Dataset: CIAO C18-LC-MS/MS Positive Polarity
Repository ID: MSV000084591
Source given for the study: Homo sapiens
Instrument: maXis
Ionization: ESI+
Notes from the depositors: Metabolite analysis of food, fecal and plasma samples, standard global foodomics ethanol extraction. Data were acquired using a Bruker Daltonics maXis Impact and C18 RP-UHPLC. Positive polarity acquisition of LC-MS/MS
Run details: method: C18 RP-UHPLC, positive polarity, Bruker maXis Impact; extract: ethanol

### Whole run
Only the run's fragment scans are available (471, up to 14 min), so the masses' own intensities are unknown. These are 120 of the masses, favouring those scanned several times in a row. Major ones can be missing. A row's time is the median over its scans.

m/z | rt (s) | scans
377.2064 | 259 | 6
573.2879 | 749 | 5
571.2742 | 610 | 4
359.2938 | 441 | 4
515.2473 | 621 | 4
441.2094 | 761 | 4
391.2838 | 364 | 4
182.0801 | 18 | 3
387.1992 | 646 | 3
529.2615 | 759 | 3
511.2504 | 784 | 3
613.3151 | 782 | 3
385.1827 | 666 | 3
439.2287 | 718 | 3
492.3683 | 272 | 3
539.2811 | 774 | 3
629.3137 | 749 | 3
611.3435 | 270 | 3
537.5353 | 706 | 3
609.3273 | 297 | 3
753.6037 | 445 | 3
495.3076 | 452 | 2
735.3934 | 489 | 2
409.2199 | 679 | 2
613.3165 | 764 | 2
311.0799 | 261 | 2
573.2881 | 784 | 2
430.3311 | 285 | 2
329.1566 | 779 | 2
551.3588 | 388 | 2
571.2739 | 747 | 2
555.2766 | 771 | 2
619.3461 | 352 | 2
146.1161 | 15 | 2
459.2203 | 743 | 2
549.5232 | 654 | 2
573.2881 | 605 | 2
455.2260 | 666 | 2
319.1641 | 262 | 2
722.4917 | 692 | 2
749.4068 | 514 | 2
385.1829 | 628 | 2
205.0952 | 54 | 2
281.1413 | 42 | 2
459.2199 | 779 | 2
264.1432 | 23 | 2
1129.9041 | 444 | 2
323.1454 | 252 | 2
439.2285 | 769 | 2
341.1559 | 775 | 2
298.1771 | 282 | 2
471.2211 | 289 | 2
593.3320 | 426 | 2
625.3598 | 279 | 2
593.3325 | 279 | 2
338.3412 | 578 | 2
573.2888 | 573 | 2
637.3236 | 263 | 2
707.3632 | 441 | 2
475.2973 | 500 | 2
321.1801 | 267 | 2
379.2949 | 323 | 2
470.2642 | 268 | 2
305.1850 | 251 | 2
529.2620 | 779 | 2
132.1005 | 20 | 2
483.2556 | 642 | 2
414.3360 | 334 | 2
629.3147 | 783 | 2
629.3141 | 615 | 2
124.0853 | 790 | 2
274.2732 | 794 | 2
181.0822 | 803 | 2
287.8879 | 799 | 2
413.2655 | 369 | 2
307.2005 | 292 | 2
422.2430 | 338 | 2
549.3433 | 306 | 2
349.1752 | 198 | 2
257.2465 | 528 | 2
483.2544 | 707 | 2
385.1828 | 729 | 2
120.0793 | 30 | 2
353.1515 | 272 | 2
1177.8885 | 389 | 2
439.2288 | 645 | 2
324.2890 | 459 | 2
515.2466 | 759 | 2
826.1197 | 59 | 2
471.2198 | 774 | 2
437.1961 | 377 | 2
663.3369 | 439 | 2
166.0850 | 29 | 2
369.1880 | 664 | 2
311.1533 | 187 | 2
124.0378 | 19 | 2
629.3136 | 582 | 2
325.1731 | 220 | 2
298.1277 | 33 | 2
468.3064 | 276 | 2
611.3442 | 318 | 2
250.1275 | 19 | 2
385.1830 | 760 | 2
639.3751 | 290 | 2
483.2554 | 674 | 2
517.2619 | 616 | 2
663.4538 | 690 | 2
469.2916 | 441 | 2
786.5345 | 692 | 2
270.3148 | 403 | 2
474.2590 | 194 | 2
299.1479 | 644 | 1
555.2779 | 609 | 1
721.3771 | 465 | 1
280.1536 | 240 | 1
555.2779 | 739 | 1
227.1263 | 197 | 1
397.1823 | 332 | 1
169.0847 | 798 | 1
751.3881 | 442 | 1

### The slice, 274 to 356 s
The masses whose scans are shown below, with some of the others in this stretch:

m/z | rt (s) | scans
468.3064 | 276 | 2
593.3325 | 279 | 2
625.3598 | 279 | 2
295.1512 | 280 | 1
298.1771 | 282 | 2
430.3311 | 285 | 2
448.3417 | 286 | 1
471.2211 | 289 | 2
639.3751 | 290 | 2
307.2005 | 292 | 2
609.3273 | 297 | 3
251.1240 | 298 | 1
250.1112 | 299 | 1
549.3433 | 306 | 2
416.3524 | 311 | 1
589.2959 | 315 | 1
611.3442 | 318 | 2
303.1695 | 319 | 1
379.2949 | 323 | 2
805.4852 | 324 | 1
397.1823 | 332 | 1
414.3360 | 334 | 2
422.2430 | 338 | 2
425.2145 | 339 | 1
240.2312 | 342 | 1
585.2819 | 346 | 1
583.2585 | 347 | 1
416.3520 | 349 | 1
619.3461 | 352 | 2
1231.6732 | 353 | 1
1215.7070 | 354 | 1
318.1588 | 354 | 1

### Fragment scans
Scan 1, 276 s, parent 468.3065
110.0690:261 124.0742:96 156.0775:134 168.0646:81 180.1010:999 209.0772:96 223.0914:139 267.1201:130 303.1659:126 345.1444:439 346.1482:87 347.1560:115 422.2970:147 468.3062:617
Losses from the precursor: CH2O2 to 422.2970. Low-mass fragments fit 168.0646 C8H10NO3+. No formula scored well. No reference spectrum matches.

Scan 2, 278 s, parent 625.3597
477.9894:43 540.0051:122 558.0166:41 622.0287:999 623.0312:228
Composition C34H49N4O7+; not identified further. This scan alone may not settle the call. Some main peaks are unassigned, so the spectrum may be mixed.

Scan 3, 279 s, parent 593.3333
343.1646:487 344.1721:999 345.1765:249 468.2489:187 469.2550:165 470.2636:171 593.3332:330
C33H45N4O6+; most likely C33H44N4O6 as [M+H]+. No structure assigned. Likely class: Tetrapyrroles and derivatives.
Candidates for C33H44N4O6 [M+H]+, with the chance of each:
  0.12 CCC1=C(C)C(=O)NC1CC1=NC(=Cc2[nH]c(CC3NC(=O)C(CC)C3C)c(C)c2CCC(=O)O)C(CCC(=O)O)=C1C (in silico)
  0.04 CCC=C(C)C(Cc1[nH]c(C=C2N=C(CC3NC(=O)C(C)=C3CC)C(C)=C2CCC(=O)O)c(CCC(=O)O)c1C)NC=O
  0.84 other
Annotated peaks:
  344.1721 C22H22N3O+
  468.2489 C31H34NO3+
  469.2550 C28H37O6+
  470.2636 C31H36NO3+
  593.3332 precursor

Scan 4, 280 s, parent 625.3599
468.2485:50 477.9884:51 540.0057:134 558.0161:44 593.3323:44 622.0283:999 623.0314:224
Composition C34H49N4O7+; not identified further. This scan alone may not settle the call. Some main peaks are unassigned, so the spectrum may be mixed.

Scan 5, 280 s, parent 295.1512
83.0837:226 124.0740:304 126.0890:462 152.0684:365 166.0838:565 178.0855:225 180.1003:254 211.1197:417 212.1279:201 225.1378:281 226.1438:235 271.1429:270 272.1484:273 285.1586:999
Low-mass fragments fit 83.0837 C6H11+. No formula scored well. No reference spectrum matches.

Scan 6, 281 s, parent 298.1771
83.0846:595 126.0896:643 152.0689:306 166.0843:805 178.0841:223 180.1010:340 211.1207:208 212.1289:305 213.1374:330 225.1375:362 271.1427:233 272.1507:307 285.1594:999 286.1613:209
Low-mass fragments fit 83.0846 C6H11+. No formula scored well. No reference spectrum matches.

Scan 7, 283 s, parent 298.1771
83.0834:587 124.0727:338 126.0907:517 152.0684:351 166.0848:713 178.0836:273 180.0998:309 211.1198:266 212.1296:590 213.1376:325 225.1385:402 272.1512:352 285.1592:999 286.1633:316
Low-mass fragments fit 126.0907 C7H12NO+. No formula scored well. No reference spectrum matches.

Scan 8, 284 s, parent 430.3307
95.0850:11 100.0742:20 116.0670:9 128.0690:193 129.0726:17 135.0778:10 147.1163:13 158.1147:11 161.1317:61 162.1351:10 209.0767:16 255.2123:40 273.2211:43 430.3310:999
Low-mass fragments fit 161.1317 C12H17+, 147.1163 C11H15+, 95.0850 C7H11+. No formula scored well. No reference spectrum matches.

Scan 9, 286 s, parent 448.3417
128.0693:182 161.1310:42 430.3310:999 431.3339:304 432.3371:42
Composition C27H46NO4+; not identified further.

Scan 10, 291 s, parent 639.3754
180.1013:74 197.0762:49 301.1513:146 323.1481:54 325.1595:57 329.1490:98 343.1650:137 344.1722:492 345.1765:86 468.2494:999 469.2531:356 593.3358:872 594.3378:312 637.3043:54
C35H51N4O7+; most likely C35H50N4O7 as [M+H]+. No structure assigned.

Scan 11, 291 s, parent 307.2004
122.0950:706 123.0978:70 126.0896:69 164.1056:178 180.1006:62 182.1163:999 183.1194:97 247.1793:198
Ion formula probably C17H27N2O3+.
Annotated peaks:
  122.0950 C8H12N+
  126.0896 C7H12NO+
  164.1056 C10H14NO+
  180.1006 C10H14NO2+
  182.1163 C10H16NO2+
  247.1793 C15H23N2O+ loss of C2H4O2

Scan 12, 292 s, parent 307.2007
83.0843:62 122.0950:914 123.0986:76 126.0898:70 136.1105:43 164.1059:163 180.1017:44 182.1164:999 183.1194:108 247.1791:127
Ion formula probably C17H27N2O3+.
Annotated peaks:
  83.0843 C6H11+
  122.0950 C8H12N+
  126.0898 C7H12NO+
  136.1105 C9H14N+
  164.1059 C10H14NO+
  182.1164 C10H16NO2+
  247.1791 C15H23N2O+ loss of C2H4O2

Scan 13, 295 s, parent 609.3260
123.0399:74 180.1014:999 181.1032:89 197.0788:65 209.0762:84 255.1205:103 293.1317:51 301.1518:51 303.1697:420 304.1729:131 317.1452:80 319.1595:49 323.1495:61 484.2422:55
C33H45N4O7+; most likely C33H44N4O7 as [M+H]+. No structure assigned.

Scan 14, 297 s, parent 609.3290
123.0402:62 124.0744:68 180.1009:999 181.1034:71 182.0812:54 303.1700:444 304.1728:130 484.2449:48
C33H45N4O7+; most likely C33H44N4O7 as [M+H]+. No structure assigned. Likely class: Tetrapyrroles and derivatives.
Annotated peaks:
  124.0744 C7H10NO+
  180.1009 C10H14NO2+
  484.2449 C31H34NO4+

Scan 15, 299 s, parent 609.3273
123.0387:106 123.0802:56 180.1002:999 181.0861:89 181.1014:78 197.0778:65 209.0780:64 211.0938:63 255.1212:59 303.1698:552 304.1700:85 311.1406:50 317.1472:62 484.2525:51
C33H45N4O7+; most likely C33H44N4O7 as [M+H]+. No structure assigned. Likely class: Tetrapyrroles and derivatives.
Annotated peaks:
  180.1002 C10H14NO2+
  211.0938 C11H15O4+
  311.1406 C23H19O+
  317.1472 C17H21N2O4+

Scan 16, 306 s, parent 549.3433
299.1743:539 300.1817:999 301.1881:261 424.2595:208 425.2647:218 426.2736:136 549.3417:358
C32H45N4O4+; most likely C32H44N4O4 as [M+H]+. No structure assigned. Likely class: Tetrapyrroles and derivatives. This scan alone may not settle the call.
Annotated peaks:
  299.1743 C18H23N2O2+
  300.1817 C18H24N2O2+•
  301.1881 C18H25N2O2+
  424.2595 C30H34NO+
  425.2647 C27H37O4+
  549.3417 precursor

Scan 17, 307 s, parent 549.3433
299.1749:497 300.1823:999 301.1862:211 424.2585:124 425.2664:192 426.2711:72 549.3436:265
Composition C32H45N4O4+; not identified further. This scan alone may not settle the call.

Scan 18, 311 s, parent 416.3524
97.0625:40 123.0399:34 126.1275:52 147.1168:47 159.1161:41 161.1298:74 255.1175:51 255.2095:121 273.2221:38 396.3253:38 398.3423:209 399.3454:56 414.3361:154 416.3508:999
Composition C27H46NO2+; not identified further. This scan alone may not settle the call.

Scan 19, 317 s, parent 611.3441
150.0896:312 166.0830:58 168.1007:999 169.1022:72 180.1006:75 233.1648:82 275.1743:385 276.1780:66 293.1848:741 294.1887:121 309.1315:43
Ion formula probably C33H47N4O7+. Likely class: Tetrapyrroles and derivatives.
Annotated peaks:
  150.0896 C9H12NO+
  168.1007 C9H14NO2+
  180.1006 C10H14NO2+
  275.1743 C16H23N2O2+
  293.1848 C16H25N2O3+

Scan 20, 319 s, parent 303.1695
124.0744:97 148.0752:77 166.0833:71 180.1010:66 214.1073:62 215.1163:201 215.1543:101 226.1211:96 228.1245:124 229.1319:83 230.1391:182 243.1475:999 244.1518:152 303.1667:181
Tentatively CCC1=C(C)C(=O)NC1=Cc1[nH]c(C)c(CCC(=O)O)c1C or a related isomer (C17H22N2O3, [M+H]+). Likely class: Tetrapyrroles and derivatives.
Candidates for C17H22N2O3 [M+H]+, with the chance of each:
  0.20 CCC1=C(C)C(=O)NC1=Cc1[nH]c(C)c(CCC(=O)O)c1C
  0.04 CCC1=C(CC)C(=Cc2[nH]cc(CCC(=O)O)c2C)NC1=O
  0.03 CCC1=C(C)C(=O)NC1=Cc1cc(C)c(CCCC(=O)O)[nH]1
  0.73 other
Annotated peaks:
  124.0744 C7H10NO+
  148.0752 C9H10NO+
  180.1010 C10H14NO2+
  215.1163 C13H15N2O+ loss of C4H8O2
  226.1211 C15H16NO+ loss of C2H7NO2
  228.1245 C14H16N2O+•
  229.1319 C14H17N2O+ loss of C3H6O2
  230.1391 C14H18N2O+•
  243.1475 C15H19N2O+ loss of C2H4O2
  303.1667 precursor

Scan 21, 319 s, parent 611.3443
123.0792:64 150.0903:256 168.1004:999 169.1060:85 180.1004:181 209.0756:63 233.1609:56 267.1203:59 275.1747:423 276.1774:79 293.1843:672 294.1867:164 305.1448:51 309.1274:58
C33H47N4O7+; most likely C33H46N4O7 as [M+H]+. No structure assigned. Likely class: Tetrapyrroles and derivatives.
Annotated peaks:
  150.0903 C9H12NO+
  168.1004 C9H14NO2+
  180.1004 C10H14NO2+
  293.1843 C16H25N2O3+
  305.1448 C16H21N2O4+

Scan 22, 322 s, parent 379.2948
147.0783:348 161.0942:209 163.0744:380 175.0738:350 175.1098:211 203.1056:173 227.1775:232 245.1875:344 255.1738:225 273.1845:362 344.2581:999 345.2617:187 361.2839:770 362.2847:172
Ion formula probably C22H39N2O3+.
Annotated peaks:
  147.0783 C10H11O+
  161.0942 C11H13O+
  163.0744 C10H11O2+
  175.0738 C11H11O2+
  175.1098 C12H15O+
  203.1056 C13H15O2+
  245.1875 C17H25O+

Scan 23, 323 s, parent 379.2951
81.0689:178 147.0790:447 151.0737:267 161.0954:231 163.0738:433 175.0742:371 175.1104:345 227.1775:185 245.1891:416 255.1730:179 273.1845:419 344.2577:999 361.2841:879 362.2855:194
Ion formula probably C22H39N2O3+.
Annotated peaks:
  81.0689 C6H9+
  147.0790 C10H11O+
  151.0737 C9H11O2+
  161.0954 C11H13O+
  163.0738 C10H11O2+
  175.0742 C11H11O2+
  175.1104 C12H15O+
  245.1891 C17H25O+

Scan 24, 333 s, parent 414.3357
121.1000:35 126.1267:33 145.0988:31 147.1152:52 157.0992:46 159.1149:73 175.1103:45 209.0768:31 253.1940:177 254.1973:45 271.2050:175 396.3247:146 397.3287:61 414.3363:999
Low-mass fragments fit 159.1149 C12H15+, 157.0992 C12H13+, 147.1152 C11H15+, 126.1267 C8H16N+, 121.1000 C9H13+. No formula scored well. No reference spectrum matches.

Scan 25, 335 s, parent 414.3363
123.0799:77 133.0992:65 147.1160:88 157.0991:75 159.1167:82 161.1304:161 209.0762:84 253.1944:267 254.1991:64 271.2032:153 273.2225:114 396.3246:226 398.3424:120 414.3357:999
Losses from the precursor: H2O to 396.3246. Low-mass fragments fit 161.1304 C12H17+, 157.0991 C12H13+, 147.1160 C11H15+, 133.0992 C10H13+. No formula scored well. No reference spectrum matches.

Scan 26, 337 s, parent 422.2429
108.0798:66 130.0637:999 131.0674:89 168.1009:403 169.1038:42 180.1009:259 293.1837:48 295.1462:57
C25H32N3O3+; most likely C25H31N3O3 as [M+H]+. No structure assigned.
Annotated peaks:
  108.0798 C7H10N+
  130.0637 C9H8N+
  168.1009 C9H14NO2+
  180.1009 C10H14NO2+
  293.1837 C16H25N2O3+
  295.1462 C23H19+

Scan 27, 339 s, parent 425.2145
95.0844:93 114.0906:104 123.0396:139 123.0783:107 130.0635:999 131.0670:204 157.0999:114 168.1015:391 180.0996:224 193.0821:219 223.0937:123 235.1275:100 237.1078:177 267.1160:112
Low-mass fragments fit 157.0999 C12H13+, 130.0635 C9H8N+, 114.0906 C6H12NO+, 95.0844 C7H11+. No formula scored well. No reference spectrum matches.

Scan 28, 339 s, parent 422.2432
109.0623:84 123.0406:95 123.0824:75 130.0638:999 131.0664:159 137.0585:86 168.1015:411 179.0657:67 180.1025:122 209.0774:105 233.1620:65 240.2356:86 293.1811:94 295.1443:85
Ion formula probably C25H32N3O3+.
Annotated peaks:
  130.0638 C9H8N+
  233.1620 C14H21N2O+
  295.1443 C23H19+

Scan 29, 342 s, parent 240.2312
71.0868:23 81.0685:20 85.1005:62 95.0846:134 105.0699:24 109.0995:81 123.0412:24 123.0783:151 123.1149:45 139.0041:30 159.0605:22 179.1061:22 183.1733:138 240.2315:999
Ion formula probably C15H30NO+.
Annotated peaks:
  81.0685 C6H9+
  85.1005 C6H13+
  95.0846 C7H11+
  109.0995 C8H13+
  123.1149 C9H15+
  183.1733 C12H23O+ loss of C3H7N
  240.2315 precursor

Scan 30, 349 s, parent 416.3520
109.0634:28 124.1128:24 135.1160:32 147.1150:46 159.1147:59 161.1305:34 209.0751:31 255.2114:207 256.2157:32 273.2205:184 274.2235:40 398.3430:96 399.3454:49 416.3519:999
Low-mass fragments fit 161.1305 C12H17+, 159.1147 C12H15+, 147.1150 C11H15+, 135.1160 C10H15+. No formula scored well. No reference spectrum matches.

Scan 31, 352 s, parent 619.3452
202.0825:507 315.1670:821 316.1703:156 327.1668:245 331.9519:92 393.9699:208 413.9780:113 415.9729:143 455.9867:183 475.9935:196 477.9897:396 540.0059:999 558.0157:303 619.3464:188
Ion formula probably C33H48N4NaO6+. Another ion of the same compound would help confirm this. Some main peaks are unassigned, so the spectrum may be mixed.

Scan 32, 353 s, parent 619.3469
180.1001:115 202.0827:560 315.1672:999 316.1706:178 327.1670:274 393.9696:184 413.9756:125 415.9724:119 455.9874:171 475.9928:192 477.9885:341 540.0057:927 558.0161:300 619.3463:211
Ion formula probably C33H48N4NaO6+. Another ion of the same compound would help confirm this.

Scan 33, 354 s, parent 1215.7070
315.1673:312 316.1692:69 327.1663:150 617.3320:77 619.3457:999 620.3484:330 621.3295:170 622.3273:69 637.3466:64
Ion formula probably C66H96N8NaO12+. Some main peaks are unassigned, so the spectrum may be mixed.

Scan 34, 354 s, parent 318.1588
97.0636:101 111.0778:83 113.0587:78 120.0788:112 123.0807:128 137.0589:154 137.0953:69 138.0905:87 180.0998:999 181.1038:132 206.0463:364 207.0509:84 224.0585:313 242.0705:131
Low-mass fragments fit 138.0905 C8H12NO+, 137.0953 C9H13O+, 120.0788 C8H10N+. No formula scored well. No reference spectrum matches.

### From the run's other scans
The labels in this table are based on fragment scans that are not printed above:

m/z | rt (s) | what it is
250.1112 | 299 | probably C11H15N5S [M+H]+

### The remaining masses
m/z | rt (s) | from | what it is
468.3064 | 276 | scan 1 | unknown
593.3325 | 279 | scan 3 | probably C33H44N4O6 [M+H]+
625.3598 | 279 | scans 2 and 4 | probably C34H49N4O7+ (the spectrum may be mixed)
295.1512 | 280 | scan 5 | unknown
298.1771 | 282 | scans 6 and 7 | unknown
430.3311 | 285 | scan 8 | unknown
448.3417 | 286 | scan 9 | probably C27H46NO4+
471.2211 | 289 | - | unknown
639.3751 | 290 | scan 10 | probably C35H50N4O7 [M+H]+
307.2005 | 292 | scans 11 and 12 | tentatively C17H27N2O3+
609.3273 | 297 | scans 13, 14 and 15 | probably C33H44N4O7 [M+H]+
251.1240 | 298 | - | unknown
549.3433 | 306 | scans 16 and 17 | probably C32H44N4O4 [M+H]+
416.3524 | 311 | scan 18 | probably C27H46NO2+
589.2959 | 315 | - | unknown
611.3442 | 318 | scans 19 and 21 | probably C33H46N4O7 [M+H]+
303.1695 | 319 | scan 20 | tentatively CCC1=C(C)C(=O)NC1=Cc1[nH]c(C)c(CCC(=O)O)c1C or an isomer, C17H22N2O3 [M+H]+
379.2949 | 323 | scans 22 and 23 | tentatively C22H39N2O3+
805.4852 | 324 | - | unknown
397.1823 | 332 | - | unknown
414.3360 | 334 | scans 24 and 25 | unknown
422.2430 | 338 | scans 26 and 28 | probably C25H31N3O3 [M+H]+
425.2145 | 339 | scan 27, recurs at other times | unknown (perhaps background, or a peak's tail)
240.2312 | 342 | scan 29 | tentatively C15H30NO+
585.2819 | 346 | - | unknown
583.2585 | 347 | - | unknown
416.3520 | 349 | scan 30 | unknown
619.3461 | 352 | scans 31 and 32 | tentatively C33H48N4NaO6+ (the spectrum may be mixed)
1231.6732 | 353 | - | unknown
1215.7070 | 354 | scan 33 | tentatively C66H96N8NaO12+ (the spectrum may be mixed)
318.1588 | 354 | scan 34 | unknown